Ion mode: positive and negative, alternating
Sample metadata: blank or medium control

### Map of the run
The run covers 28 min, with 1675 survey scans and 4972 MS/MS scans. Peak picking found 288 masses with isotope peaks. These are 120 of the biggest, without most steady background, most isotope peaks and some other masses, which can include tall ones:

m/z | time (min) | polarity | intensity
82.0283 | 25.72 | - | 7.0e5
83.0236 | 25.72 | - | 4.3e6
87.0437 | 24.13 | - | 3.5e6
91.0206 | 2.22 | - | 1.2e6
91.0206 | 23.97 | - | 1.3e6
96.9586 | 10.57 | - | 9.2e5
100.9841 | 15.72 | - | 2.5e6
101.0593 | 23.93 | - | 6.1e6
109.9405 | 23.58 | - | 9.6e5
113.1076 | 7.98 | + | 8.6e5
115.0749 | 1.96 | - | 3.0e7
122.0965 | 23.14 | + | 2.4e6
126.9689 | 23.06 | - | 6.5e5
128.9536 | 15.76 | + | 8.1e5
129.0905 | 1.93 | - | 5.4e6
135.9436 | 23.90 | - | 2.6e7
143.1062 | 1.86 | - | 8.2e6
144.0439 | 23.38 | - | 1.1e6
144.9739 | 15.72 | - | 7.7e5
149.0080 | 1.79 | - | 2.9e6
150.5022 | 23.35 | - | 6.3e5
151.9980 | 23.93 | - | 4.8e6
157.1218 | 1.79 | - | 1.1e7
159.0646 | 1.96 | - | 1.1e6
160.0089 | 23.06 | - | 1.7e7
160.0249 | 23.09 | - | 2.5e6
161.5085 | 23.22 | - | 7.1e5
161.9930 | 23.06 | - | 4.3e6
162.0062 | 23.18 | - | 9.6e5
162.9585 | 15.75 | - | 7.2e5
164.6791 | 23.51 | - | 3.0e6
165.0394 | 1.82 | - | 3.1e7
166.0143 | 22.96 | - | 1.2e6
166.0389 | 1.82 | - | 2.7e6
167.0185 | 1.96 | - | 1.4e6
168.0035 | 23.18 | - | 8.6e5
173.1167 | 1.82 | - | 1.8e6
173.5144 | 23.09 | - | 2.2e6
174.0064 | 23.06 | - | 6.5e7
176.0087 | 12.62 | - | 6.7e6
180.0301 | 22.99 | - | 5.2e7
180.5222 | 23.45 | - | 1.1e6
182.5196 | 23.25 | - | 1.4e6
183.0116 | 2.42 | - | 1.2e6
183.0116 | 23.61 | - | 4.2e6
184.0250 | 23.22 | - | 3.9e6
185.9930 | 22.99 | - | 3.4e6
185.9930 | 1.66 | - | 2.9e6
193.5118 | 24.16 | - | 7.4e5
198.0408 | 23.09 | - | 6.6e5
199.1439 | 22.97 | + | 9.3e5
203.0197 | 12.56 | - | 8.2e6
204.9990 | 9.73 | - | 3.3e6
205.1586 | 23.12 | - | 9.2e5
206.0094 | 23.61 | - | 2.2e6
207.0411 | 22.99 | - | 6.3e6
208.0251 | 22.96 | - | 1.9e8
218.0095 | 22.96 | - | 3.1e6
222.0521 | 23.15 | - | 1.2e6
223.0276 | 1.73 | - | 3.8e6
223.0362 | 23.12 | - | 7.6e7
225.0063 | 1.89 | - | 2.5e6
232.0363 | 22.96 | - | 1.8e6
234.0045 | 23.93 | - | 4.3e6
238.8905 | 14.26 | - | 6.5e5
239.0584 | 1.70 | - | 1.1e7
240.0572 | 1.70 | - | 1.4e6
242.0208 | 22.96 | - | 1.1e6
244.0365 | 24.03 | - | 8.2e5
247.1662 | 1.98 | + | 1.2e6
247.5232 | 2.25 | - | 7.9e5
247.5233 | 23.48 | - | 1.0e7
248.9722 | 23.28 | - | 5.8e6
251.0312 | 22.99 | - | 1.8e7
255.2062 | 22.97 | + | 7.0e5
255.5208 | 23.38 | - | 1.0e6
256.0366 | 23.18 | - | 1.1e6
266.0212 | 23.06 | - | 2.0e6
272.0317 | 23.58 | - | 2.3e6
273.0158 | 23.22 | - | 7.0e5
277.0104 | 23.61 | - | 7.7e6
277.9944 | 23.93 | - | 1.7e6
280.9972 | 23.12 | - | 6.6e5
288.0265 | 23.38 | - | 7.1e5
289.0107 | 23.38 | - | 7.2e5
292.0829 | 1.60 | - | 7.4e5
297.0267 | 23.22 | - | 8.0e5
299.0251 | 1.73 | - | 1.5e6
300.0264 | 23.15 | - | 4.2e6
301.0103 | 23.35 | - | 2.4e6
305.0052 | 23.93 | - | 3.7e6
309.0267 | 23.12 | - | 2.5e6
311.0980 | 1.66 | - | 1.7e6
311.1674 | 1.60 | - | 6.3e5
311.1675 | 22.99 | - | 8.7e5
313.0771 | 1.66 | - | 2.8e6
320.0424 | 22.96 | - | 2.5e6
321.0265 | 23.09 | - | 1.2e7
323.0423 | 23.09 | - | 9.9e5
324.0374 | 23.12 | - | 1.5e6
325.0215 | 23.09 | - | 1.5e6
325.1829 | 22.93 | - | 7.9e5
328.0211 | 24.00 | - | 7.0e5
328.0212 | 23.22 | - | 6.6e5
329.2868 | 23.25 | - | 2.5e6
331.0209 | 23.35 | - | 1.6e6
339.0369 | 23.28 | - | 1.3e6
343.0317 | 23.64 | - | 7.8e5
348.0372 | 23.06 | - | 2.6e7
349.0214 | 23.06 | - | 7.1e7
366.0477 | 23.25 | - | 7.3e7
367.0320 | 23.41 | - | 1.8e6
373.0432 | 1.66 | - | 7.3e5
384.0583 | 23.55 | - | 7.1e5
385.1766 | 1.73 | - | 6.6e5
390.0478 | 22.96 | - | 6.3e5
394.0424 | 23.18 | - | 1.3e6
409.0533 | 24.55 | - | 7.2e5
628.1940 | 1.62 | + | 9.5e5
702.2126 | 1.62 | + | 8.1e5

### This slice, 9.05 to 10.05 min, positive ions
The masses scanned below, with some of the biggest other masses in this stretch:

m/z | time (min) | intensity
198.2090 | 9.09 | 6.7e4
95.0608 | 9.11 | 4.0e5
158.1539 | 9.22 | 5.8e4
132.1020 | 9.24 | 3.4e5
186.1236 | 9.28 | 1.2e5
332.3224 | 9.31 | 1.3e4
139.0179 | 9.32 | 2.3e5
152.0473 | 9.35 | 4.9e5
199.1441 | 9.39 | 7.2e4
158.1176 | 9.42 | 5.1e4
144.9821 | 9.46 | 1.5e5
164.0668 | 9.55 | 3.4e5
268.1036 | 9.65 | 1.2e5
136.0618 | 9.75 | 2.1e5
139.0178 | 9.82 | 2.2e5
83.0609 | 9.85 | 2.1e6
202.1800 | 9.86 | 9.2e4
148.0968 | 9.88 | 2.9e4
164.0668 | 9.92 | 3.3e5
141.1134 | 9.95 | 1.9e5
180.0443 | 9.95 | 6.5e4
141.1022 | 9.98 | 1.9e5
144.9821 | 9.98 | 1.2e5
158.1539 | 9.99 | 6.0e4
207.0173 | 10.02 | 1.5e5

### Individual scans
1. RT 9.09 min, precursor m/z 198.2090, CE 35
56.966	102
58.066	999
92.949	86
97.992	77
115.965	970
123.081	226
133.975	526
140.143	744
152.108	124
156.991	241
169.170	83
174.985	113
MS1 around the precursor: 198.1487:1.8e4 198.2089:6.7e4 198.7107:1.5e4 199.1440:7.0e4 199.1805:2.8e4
Low-mass fragments fit 169.170 C10H21N2+, 140.143 C9H18N+.

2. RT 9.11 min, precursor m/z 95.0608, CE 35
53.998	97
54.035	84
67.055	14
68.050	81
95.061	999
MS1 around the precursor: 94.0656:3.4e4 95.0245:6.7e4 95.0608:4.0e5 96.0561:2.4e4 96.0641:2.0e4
Ion formula C5H7N2+; adduct and structure open.
Fragment ions:
54.035: C3H4N+ loss of C2H3N
68.050: C4H6N+ loss of HCN
95.061: precursor

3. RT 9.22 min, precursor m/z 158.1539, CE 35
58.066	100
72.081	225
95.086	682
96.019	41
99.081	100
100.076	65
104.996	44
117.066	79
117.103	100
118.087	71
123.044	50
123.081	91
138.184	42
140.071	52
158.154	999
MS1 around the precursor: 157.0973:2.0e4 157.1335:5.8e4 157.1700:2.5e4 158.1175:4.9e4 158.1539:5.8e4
Ion C9H20NO+, likely [M+H]+ of C9H19NO; structure open. The spectrum may be mixed.
Fragment ions:
58.066: C3H8N+ loss of C6H12O
72.081: C4H10N+ loss of C5H10O
95.086: C7H11+
99.081: C6H11O+ loss of C3H9N
100.076: C5H10NO+ loss of C4H10
158.154: precursor

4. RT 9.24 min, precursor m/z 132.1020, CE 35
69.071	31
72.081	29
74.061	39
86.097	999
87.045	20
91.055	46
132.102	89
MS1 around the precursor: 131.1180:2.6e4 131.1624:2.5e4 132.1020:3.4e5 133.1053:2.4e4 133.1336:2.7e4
Tentatively Isoleucine, CCC(C)C(N)C(=O)O or a related isomer (C6H13NO2, [M+H]+). Likely class: Carboxylic acids and derivatives.
Ranked candidates for C6H13NO2 [M+H]+:
0.26 Isoleucine, CCC(C)C(N)C(=O)O
0.09 Leucine, CC(C)CC(N)C(=O)O
0.03 Norleucine, CCCCC(N)C(=O)O
0.62 something else
Fragment ions:
86.097: C5H12N+ loss of CH2O2
132.102: precursor

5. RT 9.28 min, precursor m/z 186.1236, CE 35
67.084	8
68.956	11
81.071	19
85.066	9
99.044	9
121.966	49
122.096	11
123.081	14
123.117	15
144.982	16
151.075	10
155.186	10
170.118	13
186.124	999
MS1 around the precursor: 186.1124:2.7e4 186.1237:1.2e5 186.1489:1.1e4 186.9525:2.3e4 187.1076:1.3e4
Best ion formula, uncertain: C8H16N3O2+. Another ion of the same compound would help confirm this.

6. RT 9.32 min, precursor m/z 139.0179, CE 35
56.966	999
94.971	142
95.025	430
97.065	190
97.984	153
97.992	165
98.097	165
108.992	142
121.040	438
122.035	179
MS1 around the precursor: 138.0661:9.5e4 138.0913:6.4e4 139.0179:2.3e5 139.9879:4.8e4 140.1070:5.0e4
Unknown.

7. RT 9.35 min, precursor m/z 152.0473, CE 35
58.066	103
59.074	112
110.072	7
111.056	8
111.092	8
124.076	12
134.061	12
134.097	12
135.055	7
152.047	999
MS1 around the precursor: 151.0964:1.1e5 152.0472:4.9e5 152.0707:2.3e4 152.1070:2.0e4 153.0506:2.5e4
[M+K]+ of C6H11NO; best candidate, uncertain: Caprolactam, OC1=NCCCCC1. Another ion of the same compound would help confirm this.
Fragment ions:
58.066: C3H8N+ loss of C3H3KO
152.047: precursor

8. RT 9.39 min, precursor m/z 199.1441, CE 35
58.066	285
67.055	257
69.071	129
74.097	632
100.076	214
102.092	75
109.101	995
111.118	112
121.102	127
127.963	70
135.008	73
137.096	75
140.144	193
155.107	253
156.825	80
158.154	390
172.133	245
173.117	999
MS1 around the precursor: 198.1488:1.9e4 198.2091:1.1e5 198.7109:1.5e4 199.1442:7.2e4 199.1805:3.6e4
Ion formula C10H19N2O2+; adduct and structure open. The spectrum may be mixed.
Fragment ions:
58.066: C3H8N+ loss of C7H11NO2
67.055: C5H7+ loss of C5H12N2O2
69.071: C5H9+ loss of C5H10N2O2
74.097: C4H12N+ loss of C6H7NO2
100.076: C5H10NO+ loss of C5H9NO
102.092: C5H12NO+ loss of C5H7NO
109.101: C8H13+ loss of C2H6N2O2
111.118: C8H15+ loss of C2H4N2O2
121.102: C9H13+ loss of CH6N2O2
137.096: C9H13O+ loss of CH6N2O
140.144: C9H18N+ loss of CHNO2
155.107: C9H15O2+ loss of CH4N2
172.133: C9H18NO2+ loss of HCN

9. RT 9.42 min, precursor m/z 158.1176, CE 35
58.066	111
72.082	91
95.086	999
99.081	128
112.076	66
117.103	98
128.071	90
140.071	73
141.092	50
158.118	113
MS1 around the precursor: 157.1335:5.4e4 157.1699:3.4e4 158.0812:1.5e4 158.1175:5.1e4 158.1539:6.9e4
Ion formula C8H16NO2+; adduct and structure open.
Ranked candidates for C8H15NO2 [M+H]+:
0.25 tranexamic acid, NCC1CCC(C(=O)O)CC1
0.75 something else
Fragment ions:
95.086: C7H11+ loss of CH5NO2
99.081: C6H11O+ loss of C2H5NO
141.092: C8H13O2+ loss of NH3
158.118: precursor

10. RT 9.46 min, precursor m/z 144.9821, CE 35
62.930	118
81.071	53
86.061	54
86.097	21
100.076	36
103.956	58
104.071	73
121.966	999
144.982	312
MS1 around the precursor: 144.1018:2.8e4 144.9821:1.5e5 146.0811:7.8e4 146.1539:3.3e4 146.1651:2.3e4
Unassigned.

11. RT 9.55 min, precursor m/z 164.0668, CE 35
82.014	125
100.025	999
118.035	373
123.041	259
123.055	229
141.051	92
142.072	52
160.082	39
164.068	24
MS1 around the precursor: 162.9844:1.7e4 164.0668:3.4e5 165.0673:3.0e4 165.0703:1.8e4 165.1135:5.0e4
Probably not a sample metabolite as such: magnesium adduct ion, MgC6H10N3O+.

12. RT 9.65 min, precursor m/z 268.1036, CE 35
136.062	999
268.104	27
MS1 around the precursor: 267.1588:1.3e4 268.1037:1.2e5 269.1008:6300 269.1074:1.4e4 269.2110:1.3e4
Ranked ion formulas (unconfirmed): C9H18NO8+ 0.74. Losses from the precursor: C5H8O4 to 136.062.

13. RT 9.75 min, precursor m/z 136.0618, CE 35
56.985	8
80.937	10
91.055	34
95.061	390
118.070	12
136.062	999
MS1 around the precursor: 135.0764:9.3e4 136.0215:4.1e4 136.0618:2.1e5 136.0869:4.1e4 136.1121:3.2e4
Best ion formula, uncertain: C5H6N5+. This spectrum alone may not be enough to confirm it.

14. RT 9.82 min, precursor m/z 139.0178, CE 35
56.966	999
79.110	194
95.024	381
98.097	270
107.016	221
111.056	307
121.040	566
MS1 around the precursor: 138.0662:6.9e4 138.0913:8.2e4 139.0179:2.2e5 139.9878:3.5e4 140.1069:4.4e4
No annotation.

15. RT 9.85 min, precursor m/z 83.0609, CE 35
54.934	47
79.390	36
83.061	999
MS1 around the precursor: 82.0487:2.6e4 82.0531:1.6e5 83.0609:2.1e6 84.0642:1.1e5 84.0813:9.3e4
Best ion formula, uncertain: C4H7N2+. Another ion of the same compound would help confirm this.

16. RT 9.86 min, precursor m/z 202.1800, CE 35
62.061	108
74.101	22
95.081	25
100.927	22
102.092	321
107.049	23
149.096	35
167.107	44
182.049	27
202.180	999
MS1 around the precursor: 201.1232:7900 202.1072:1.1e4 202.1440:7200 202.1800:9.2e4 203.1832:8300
Likely 4-Hydroxy-1-(2-hydroxyethyl)-2,2,6,6-tetramethylpiperidine, CC1(C)CC(O)CC(C)(C)N1CCO or a close isomer (C11H23NO2, [M+H]+).
Ranked candidates for C11H23NO2 [M+H]+:
0.28 4-Hydroxy-1-(2-hydroxyethyl)-2,2,6,6-tetramethylpiperidine, CC1(C)CC(O)CC(C)(C)N1CCO
0.72 something else
Fragment ions:
62.061: C2H8NO+ loss of C9H16O
102.092: C5H12NO+ loss of C6H12O
202.180: precursor

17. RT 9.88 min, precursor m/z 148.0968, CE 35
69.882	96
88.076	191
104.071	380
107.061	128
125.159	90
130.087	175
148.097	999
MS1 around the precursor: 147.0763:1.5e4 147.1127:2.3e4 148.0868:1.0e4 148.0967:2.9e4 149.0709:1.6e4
Losses from the precursor: H2O to 130.087, C2H4O2 to 88.076. Low-mass fragments fit 104.071 C4H10NO2+, 88.076 C4H10NO+.

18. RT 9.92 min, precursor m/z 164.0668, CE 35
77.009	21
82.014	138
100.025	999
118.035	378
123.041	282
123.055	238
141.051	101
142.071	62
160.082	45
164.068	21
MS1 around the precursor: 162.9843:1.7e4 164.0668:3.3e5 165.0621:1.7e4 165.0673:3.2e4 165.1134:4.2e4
Probably not a sample metabolite as such: magnesium adduct ion, MgC6H10N3O+.

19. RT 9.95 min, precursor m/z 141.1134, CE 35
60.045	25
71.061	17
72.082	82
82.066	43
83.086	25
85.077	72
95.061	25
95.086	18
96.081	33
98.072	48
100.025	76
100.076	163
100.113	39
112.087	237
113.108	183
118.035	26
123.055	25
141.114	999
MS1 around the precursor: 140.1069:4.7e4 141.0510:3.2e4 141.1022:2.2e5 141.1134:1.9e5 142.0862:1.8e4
Ion C6H13N4+, likely [M+H]+ of C6H12N4; structure open. The spectrum may be mixed.

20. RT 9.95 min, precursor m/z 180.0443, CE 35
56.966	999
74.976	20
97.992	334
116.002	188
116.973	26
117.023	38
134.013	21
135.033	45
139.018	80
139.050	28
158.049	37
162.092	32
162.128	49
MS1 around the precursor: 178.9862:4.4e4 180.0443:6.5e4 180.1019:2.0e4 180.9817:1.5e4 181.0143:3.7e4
Probably not a sample metabolite as such: calcium adduct ion, CaC6H10N3O+.

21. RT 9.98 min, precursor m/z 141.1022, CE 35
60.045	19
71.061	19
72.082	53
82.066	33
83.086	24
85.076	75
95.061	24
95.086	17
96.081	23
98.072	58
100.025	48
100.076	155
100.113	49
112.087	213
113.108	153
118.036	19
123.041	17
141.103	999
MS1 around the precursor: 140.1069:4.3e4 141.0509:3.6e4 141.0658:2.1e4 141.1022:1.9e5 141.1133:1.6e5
Ion formula C7H13N2O+; adduct and structure open. The spectrum may be mixed.
Fragment ions:
60.045: C2H6NO+ loss of C5H7N
71.061: C3H7N2+ loss of C4H6O
72.082: C4H10N+ loss of C3H3NO
82.066: C5H8N+ loss of C2H5NO
83.086: C6H11+ loss of CH2N2O
85.076: C4H9N2+ loss of C3H4O
95.061: C5H7N2+ loss of C2H6O
96.081: C6H10N+ loss of CH3NO
100.076: C5H10NO+ loss of C2H3N
113.108: C6H13N2+ loss of CO
141.103: precursor

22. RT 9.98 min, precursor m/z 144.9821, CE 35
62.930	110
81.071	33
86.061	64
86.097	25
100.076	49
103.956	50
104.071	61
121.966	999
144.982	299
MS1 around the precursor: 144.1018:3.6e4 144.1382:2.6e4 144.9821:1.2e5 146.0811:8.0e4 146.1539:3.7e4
Not annotated.

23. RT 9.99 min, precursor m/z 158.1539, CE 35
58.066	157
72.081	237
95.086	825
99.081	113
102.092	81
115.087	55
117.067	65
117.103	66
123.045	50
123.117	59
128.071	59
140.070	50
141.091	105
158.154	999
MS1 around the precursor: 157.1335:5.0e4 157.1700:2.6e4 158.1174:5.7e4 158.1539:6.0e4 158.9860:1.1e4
Ion C9H20NO+, likely [M+H]+ of C9H19NO; structure open. The spectrum may be mixed.
Fragment ions:
58.066: C3H8N+ loss of C6H12O
72.081: C4H10N+ loss of C5H10O
95.086: C7H11+
99.081: C6H11O+ loss of C3H9N
102.092: C5H12NO+ loss of C4H8
123.117: C9H15+ loss of H2O + NH3
158.154: precursor

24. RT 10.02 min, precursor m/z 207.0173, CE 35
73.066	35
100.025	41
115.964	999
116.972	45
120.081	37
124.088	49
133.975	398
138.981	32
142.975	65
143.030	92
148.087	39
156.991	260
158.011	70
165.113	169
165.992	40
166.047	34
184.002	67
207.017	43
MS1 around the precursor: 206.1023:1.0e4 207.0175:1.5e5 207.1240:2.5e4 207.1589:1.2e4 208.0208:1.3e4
Reads as inorganic or metal-containing ion. A better scan would help confirm this.

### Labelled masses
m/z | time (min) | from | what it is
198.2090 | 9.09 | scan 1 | no label
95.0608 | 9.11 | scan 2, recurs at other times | C5H7N2+ (perhaps background, or a peak's tail)
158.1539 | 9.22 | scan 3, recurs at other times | probably C9H19NO [M+H]+ (the spectrum may be mixed) (perhaps background, or a peak's tail)
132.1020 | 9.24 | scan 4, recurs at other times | tentatively Isoleucine or an isomer, C6H13NO2 [M+H]+ (perhaps background, or a peak's tail)
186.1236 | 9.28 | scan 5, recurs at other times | tentatively C8H16N3O2+ (perhaps background, or a peak's tail)
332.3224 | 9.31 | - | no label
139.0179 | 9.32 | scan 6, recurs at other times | no label (perhaps background, or a peak's tail)
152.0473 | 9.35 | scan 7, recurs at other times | tentatively Caprolactam, C6H11NO [M+K]+, usually a lab contaminant (perhaps background, or a peak's tail)
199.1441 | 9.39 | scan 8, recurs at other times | C10H19N2O2+ (the spectrum may be mixed) (perhaps background, or a peak's tail)
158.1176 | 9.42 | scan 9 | C8H16NO2+
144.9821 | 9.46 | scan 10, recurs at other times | no label (perhaps background, or a peak's tail)
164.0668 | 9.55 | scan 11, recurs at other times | probably a magnesium adduct ion (perhaps background, or a peak's tail)
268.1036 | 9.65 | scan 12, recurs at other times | no label (perhaps background, or a peak's tail)
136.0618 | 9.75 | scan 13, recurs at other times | tentatively C5H6N5+ (perhaps background, or a peak's tail)
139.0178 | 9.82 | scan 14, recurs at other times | no label (perhaps background, or a peak's tail)
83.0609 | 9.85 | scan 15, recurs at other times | tentatively C4H7N2+ (perhaps background, or a peak's tail)
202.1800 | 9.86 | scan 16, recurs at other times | likely 4-Hydroxy-1-(2-hydroxyethyl)-2,2,6,6-tetramethylpiperidine or an isomer, C11H23NO2 [M+H]+, usually a lab contaminant (perhaps background, or a peak's tail)
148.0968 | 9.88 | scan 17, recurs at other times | no label (perhaps background, or a peak's tail)
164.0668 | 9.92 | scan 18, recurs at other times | probably a magnesium adduct ion (perhaps background, or a peak's tail)
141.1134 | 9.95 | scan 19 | probably C6H12N4 [M+H]+ (the spectrum may be mixed)
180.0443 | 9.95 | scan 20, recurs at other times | probably a calcium adduct ion (perhaps background, or a peak's tail)
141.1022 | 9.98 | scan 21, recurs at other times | C7H13N2O+ (the spectrum may be mixed) (perhaps background, or a peak's tail)
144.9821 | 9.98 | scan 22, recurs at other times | no label (perhaps background, or a peak's tail)
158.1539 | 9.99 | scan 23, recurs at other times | probably C9H19NO [M+H]+ (the spectrum may be mixed) (perhaps background, or a peak's tail)
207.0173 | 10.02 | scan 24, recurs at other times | probably an inorganic or metal-containing ion (perhaps background, or a peak's tail)